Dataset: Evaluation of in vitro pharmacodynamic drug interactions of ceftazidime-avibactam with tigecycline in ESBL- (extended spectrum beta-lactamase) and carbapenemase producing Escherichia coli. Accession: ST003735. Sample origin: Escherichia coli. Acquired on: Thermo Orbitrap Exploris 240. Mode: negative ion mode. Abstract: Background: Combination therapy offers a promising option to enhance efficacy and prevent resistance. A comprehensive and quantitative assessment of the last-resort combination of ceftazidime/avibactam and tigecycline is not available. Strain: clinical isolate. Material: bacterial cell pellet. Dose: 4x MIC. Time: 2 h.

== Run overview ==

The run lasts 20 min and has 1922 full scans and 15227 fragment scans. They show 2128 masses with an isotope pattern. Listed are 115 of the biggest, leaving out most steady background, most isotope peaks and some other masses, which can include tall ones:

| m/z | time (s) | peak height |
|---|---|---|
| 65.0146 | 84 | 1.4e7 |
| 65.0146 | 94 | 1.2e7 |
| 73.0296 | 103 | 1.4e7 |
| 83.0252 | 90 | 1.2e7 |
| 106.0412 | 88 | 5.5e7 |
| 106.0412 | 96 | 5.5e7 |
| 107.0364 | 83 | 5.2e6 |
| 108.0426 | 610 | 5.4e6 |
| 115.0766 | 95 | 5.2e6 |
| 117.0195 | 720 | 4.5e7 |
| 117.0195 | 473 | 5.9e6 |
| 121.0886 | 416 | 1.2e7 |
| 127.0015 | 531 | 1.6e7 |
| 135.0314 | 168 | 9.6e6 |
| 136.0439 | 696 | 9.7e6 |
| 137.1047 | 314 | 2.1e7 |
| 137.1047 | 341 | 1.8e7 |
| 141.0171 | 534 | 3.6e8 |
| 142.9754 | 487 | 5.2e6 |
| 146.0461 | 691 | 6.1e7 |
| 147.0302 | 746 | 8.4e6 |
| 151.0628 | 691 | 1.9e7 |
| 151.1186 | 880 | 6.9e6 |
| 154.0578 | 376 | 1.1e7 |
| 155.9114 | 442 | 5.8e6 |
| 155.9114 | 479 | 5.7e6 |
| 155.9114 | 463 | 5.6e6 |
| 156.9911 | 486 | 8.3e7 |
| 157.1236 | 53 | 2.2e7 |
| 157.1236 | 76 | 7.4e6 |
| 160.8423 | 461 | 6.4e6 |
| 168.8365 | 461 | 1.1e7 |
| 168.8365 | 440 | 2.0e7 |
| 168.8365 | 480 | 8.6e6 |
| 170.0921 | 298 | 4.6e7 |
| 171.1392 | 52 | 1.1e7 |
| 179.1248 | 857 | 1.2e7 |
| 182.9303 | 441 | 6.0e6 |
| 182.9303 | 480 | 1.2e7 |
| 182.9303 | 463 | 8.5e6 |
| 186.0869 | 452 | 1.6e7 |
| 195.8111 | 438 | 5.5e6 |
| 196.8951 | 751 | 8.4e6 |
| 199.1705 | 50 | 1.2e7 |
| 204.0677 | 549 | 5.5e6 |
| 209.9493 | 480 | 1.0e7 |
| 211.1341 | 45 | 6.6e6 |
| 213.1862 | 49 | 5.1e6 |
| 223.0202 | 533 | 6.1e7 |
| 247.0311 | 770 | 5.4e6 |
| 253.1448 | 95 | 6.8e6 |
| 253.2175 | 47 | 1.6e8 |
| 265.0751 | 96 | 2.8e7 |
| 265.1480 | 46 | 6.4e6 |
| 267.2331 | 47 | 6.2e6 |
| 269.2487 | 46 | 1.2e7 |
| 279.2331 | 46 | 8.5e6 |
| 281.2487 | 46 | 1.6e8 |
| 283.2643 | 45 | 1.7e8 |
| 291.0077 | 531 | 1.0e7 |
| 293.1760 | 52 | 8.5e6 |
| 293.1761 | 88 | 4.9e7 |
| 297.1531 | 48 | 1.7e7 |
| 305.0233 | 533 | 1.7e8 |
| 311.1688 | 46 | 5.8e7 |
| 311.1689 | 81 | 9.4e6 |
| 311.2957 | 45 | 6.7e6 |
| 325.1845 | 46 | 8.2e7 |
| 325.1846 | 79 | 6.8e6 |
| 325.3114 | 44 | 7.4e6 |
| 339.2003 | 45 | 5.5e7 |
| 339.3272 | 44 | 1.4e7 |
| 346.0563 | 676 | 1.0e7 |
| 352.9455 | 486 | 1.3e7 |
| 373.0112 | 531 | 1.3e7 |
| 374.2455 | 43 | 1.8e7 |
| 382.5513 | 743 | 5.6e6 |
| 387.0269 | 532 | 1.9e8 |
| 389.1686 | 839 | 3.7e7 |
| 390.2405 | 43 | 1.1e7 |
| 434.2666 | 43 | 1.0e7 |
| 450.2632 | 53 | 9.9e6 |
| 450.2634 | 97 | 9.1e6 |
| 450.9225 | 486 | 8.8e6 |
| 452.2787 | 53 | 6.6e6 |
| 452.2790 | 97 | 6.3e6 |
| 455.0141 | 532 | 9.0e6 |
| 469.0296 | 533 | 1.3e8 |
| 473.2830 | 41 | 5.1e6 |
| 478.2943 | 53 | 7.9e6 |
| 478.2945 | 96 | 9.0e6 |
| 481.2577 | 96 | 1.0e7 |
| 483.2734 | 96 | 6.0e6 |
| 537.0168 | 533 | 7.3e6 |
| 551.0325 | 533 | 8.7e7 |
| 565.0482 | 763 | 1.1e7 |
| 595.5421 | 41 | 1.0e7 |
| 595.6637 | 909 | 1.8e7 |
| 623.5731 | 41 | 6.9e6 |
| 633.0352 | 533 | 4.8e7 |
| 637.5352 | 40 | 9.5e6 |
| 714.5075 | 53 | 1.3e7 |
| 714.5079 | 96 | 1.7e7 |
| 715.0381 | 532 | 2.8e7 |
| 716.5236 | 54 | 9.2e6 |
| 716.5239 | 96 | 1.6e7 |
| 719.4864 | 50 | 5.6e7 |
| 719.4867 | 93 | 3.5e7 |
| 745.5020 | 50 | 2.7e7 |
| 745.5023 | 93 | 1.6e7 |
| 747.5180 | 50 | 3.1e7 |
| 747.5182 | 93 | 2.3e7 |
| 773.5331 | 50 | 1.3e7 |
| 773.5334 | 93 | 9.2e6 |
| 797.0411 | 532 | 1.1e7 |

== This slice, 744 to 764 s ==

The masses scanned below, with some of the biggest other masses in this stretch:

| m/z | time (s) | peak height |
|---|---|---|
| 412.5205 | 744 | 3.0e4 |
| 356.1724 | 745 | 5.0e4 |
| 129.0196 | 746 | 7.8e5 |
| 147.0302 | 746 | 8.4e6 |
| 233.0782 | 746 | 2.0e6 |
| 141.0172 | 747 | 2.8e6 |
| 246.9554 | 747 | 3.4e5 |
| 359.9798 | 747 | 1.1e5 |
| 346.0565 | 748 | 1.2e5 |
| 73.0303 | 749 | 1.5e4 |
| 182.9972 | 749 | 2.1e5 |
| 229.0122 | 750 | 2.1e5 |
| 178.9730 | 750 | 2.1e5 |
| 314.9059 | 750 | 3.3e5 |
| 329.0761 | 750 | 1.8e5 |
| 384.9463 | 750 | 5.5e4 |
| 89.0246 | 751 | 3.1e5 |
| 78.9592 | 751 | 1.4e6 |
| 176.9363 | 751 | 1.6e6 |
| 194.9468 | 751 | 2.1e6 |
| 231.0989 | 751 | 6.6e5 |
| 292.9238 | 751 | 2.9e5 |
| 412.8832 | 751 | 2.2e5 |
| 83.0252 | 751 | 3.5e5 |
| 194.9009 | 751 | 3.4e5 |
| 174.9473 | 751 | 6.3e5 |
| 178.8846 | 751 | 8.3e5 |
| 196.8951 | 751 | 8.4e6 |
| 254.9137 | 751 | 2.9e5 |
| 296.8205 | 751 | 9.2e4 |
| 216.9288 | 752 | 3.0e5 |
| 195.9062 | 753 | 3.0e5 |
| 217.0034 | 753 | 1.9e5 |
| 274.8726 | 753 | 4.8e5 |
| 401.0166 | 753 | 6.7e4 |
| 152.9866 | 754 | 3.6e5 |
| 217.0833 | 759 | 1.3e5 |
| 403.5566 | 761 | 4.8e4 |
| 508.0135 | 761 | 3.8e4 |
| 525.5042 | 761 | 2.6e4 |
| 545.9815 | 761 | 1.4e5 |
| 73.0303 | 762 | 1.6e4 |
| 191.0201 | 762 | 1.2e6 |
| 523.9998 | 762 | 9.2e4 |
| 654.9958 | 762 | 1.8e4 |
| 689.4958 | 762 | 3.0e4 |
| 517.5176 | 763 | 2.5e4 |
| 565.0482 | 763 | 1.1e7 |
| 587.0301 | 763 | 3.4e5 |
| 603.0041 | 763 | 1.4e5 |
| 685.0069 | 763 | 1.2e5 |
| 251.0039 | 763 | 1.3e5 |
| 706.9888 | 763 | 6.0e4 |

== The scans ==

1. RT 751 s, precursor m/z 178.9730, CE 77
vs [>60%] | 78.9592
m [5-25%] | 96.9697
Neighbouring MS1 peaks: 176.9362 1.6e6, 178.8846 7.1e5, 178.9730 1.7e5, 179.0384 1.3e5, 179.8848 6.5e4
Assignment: Best ion formula, uncertain: C2H5NaO6P-. Another ion of the same compound would help confirm this. The spectrum may be mixed.
Peaks:
- 78.9592 = O3P- (C2H5NaO3 lost)
- 96.9697 = H2O4P- (C2H3NaO2 lost)

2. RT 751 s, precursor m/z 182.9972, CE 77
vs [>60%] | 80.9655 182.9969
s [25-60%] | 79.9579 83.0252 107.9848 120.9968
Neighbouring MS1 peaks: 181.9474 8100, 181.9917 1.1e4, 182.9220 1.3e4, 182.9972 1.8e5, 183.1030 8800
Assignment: Best ion formula, uncertain: C4H7O6S-.
Peaks:
- 80.9655 = HO3S- (C4H6O3 lost)
- 120.9968 = C3H5O3S- (CH2O3 lost)
- 182.9969 = C4H7O6S- precursor

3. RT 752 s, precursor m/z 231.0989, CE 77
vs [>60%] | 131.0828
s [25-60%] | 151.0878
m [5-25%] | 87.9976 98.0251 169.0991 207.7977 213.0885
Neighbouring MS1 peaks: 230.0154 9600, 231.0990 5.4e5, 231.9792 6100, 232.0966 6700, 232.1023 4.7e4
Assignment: Tentatively N2-Succinyl-ornithine, NCCCC(NC(=O)CCC(=O)O)C(=O)O (C9H16N2O5, [M-H]-). Likely class: Carboxylic acids and derivatives.
Peaks:
- 98.0251 = C4H4NO2- (C5H11NO3 lost)
- 131.0828 = C5H11N2O2- (C4H4O3 lost)
- 151.0878 = C8H11N2O- (CH4O4 lost)
- 169.0991 = C8H13N2O2- (CH2O3 lost)
- 213.0885 = C9H13N2O4- (H2O lost)
Structure candidates for C9H16N2O5 [M-H]-, most likely first:
- N2-Succinyl-ornithine, NCCCC(NC(=O)CCC(=O)O)C(=O)O: 0.60
- not listed: 0.40

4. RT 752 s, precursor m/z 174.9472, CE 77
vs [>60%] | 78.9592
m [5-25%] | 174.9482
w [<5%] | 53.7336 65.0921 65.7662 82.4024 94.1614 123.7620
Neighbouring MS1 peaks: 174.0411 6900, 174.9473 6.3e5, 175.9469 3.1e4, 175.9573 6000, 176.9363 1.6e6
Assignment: Best ion formula, uncertain: CH4O6PS-. A better scan would help confirm this.
Peaks:
- 78.9592 = O3P- (CH4O3S lost)
- 174.9482 = CH4O6PS- precursor

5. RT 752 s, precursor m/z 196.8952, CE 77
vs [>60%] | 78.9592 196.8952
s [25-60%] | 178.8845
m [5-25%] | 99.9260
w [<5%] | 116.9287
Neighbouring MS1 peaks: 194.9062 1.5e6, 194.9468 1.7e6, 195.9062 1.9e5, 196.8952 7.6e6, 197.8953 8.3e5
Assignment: Likely inorganic or metal-containing ion.

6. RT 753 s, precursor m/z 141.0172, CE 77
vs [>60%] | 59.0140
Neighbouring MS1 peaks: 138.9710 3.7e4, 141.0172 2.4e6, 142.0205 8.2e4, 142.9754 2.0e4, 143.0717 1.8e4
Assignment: Best ion formula, uncertain: C4H6NaO4-. Another ion of the same compound would help confirm this.
Peaks:
- 59.0140 = C2H3O2- (C2H3NaO2 lost)

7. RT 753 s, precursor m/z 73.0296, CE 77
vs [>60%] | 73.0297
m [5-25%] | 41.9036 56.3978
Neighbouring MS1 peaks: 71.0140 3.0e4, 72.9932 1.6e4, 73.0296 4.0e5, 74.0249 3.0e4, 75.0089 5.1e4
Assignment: The ion is C3H5O2-. A better scan would help confirm this.

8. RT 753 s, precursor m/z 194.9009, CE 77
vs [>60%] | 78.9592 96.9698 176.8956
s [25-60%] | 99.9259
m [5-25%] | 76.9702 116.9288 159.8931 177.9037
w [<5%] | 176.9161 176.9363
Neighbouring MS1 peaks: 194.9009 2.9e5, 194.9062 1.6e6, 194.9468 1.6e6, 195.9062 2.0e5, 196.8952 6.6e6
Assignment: Likely inorganic or metal-containing ion. The spectrum may be mixed.

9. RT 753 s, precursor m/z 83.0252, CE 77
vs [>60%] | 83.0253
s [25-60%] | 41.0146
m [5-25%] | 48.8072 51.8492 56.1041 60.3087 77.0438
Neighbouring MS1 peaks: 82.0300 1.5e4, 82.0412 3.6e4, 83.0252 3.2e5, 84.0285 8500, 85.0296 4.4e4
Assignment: Likely formula C3H4N2O ([M-H]-, ion C3H3N2O-). A better scan would help confirm this.
Structure candidates for C3H4N2O [M-H]-, most likely first:
- 1,3-Dihydroimidazol-2-one, O=c1[nH]cc[nH]1: 0.10
- not listed: 0.90

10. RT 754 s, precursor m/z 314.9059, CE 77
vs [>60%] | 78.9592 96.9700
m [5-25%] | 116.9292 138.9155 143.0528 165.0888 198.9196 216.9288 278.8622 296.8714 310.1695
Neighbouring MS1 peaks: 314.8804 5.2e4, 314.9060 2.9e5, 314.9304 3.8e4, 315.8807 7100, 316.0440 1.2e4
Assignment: Likely inorganic or metal-containing ion.

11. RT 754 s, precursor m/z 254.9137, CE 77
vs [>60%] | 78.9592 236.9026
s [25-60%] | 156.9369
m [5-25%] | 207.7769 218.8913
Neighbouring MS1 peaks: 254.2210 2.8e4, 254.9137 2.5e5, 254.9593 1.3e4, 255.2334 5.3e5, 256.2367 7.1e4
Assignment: Likely inorganic or metal-containing ion. The spectrum may be mixed.

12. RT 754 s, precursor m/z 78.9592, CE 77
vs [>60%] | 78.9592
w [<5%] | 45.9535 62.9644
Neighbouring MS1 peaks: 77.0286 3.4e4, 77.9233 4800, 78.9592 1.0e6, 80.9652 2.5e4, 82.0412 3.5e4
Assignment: Best ion formula, uncertain: CClO2-. A better scan would help confirm this.

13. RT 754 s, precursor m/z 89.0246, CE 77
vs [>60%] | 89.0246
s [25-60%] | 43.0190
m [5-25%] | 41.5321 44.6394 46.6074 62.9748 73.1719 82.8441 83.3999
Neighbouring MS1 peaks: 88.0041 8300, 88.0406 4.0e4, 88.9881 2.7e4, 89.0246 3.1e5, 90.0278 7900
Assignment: The ion is C3H5O3-. A better scan would help confirm this.

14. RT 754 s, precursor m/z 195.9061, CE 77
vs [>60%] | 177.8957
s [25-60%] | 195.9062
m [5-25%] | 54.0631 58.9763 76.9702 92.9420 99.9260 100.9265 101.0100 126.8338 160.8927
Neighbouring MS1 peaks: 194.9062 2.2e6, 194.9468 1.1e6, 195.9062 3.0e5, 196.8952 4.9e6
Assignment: Likely inorganic or metal-containing ion.

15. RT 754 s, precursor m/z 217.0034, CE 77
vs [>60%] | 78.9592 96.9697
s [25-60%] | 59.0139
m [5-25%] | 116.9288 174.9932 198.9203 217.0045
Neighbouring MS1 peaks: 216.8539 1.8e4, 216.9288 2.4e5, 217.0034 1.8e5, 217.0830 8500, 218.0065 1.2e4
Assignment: Likely inorganic or metal-containing ion. A better scan would help confirm this. The spectrum may be mixed.

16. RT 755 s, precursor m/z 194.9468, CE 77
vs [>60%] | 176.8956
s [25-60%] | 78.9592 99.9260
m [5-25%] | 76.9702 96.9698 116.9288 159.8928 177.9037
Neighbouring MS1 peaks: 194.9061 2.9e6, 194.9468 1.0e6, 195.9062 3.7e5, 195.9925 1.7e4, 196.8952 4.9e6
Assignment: Likely inorganic or metal-containing ion. The spectrum may be mixed.

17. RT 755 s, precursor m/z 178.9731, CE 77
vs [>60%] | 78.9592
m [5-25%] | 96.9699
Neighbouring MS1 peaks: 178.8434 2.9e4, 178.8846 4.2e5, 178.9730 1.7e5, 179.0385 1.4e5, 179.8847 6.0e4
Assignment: Likely inorganic or metal-containing ion. The spectrum may be mixed.

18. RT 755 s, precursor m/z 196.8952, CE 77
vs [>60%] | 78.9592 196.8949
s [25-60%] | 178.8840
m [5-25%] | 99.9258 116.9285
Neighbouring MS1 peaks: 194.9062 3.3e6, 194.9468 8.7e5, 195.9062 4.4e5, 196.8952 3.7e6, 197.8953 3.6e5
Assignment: Likely inorganic or metal-containing ion.

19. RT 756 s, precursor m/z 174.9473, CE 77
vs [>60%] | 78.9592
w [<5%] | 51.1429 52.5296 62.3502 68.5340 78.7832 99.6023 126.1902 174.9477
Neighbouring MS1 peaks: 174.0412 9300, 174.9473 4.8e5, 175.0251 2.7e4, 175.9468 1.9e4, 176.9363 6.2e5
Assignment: Best ion formula, uncertain: CH4O6PS-. A better scan would help confirm this.
Peaks:
- 78.9592 = O3P- (CH4O3S lost)
- 174.9477 = CH4O6PS- precursor

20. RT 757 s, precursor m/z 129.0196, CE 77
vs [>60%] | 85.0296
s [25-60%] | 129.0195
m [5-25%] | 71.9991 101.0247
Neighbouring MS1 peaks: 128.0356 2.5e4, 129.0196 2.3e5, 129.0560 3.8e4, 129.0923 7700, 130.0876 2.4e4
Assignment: Likely formula C5H6O4 ([M-H]-, ion C5H5O4-).
Peaks:
- 85.0296 = C4H5O2- (CO2 lost)
- 101.0247 = C4H5O3- (CO lost)
- 129.0195 = C5H5O4- precursor
Structure candidates for C5H6O4 [M-H]-, most likely first:
- 3-(oxiran-2-yl)-3-oxopropanoic acid, O=C(O)CC(=O)C1CO1: 0.12
- 2-(4-oxooxetan-2-yl)acetic acid, O=C(O)CC1CC(=O)O1: 0.09
- Itaconic acid, C=C(CC(=O)O)C(=O)O: 0.08
- 3-acetyloxirane-2-carboxylic acid, CC(=O)C1OC1C(=O)O: 0.04
- not listed: 0.67

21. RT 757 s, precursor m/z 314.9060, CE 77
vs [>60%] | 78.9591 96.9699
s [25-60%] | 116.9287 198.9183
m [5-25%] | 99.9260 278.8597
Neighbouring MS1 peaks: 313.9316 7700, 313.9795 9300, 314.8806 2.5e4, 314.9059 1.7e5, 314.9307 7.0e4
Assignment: Likely inorganic or metal-containing ion.

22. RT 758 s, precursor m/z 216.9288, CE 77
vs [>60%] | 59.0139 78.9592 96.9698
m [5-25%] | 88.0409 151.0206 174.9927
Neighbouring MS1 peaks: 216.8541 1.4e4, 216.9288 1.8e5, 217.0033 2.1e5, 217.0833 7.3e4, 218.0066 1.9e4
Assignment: No annotation. The spectrum may be mixed.

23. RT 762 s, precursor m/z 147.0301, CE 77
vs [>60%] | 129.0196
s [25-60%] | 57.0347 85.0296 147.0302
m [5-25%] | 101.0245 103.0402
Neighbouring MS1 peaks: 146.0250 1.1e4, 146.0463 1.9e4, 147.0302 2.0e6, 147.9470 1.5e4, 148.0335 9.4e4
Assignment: 2-Hydroxyglutaric acid, C5H8O5, [M-H]-, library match (level 2). SMILES O=C(O)CCC(O)C(=O)O Ambiguous: 3-Hydroxyglutaric acid (O=C(O)CC(O)CC(=O)O) fits too. Belongs to Hydroxy acids and derivatives.
Peaks:
- 57.0347 = C3H5O- (C2H2O4 lost)
- 85.0296 = C4H5O2- (CH2O3 lost)
- 101.0245 = C4H5O3- (CH2O2 lost)
- 103.0402 = C4H7O3- (CO2 lost)
- 129.0196 = C5H5O4- (H2O lost)
- 147.0302 = C5H7O5- precursor

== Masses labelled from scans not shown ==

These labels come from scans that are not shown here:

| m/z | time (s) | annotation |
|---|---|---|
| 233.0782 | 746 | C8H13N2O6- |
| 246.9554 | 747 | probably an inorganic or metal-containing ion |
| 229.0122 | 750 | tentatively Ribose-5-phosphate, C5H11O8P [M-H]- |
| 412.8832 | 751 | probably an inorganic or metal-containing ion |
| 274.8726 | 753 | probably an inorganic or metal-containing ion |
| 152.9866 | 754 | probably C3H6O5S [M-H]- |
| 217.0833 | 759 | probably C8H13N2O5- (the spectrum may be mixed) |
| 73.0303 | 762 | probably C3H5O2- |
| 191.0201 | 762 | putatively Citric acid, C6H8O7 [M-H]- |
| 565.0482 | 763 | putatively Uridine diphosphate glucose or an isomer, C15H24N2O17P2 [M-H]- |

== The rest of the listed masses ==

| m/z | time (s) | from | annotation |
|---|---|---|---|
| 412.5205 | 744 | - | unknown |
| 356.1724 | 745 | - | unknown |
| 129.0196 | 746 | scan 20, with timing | probably [M-H-H2O]- of the molecule that gives 147.0302 (putatively 2-Hydroxyglutaric acid or an isomer) |
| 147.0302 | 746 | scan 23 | putatively 2-Hydroxyglutaric acid or an isomer, C5H8O5 [M-H]- |
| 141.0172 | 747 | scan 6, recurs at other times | tentatively C4H6NaO4- (perhaps background, or a peak's tail) |
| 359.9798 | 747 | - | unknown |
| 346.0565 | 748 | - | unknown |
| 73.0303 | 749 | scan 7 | probably C3H5O2- |
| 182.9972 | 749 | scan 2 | tentatively C4H7O6S- |
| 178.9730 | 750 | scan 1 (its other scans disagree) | tentatively C2H5NaO6P- (the spectrum may be mixed) |
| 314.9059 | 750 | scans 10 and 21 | probably an inorganic or metal-containing ion |
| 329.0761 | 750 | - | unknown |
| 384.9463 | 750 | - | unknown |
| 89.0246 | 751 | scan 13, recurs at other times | probably C3H5O3- (perhaps background, or a peak's tail) |
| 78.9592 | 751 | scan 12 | tentatively CClO2- |
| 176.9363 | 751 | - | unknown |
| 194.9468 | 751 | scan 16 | probably an inorganic or metal-containing ion |
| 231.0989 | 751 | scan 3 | tentatively N2-Succinyl-ornithine, C9H16N2O5 [M-H]- |
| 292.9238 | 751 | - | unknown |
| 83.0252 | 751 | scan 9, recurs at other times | probably C3H4N2O [M-H]- (perhaps background, or a peak's tail) |
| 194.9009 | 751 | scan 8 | probably an inorganic or metal-containing ion |
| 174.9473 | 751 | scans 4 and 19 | tentatively CH4O6PS- |
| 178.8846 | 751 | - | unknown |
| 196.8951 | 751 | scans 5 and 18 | probably an inorganic or metal-containing ion |
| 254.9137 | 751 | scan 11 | probably an inorganic or metal-containing ion |
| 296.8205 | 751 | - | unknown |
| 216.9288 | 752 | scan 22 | unknown |
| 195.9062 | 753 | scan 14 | probably an inorganic or metal-containing ion |
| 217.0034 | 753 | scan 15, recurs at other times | probably an inorganic or metal-containing ion (perhaps background, or a peak's tail) |
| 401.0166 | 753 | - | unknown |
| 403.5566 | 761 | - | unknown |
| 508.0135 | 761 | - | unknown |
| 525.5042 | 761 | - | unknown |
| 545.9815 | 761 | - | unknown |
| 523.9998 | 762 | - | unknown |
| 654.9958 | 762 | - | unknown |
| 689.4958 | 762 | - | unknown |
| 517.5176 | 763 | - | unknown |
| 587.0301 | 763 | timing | probably [M+Na-2H]- of the molecule that gives 565.0482 (putatively Uridine diphosphate glucose or an isomer) |
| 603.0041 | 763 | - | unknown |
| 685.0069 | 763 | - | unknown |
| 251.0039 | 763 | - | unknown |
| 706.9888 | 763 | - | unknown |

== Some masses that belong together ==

- At 746 s, 2 masses probably come from one molecule, putatively 2-Hydroxyglutaric acid or an isomer (C5H8O5): 147.0302 [M-H]- and 129.0196 [M-H-H2O]-.
- At 763 s, 2 masses probably come from one molecule, putatively Uridine diphosphate glucose or an isomer (C15H24N2O17P2): 565.0482 [M-H]- and 587.0301 [M+Na-2H]-.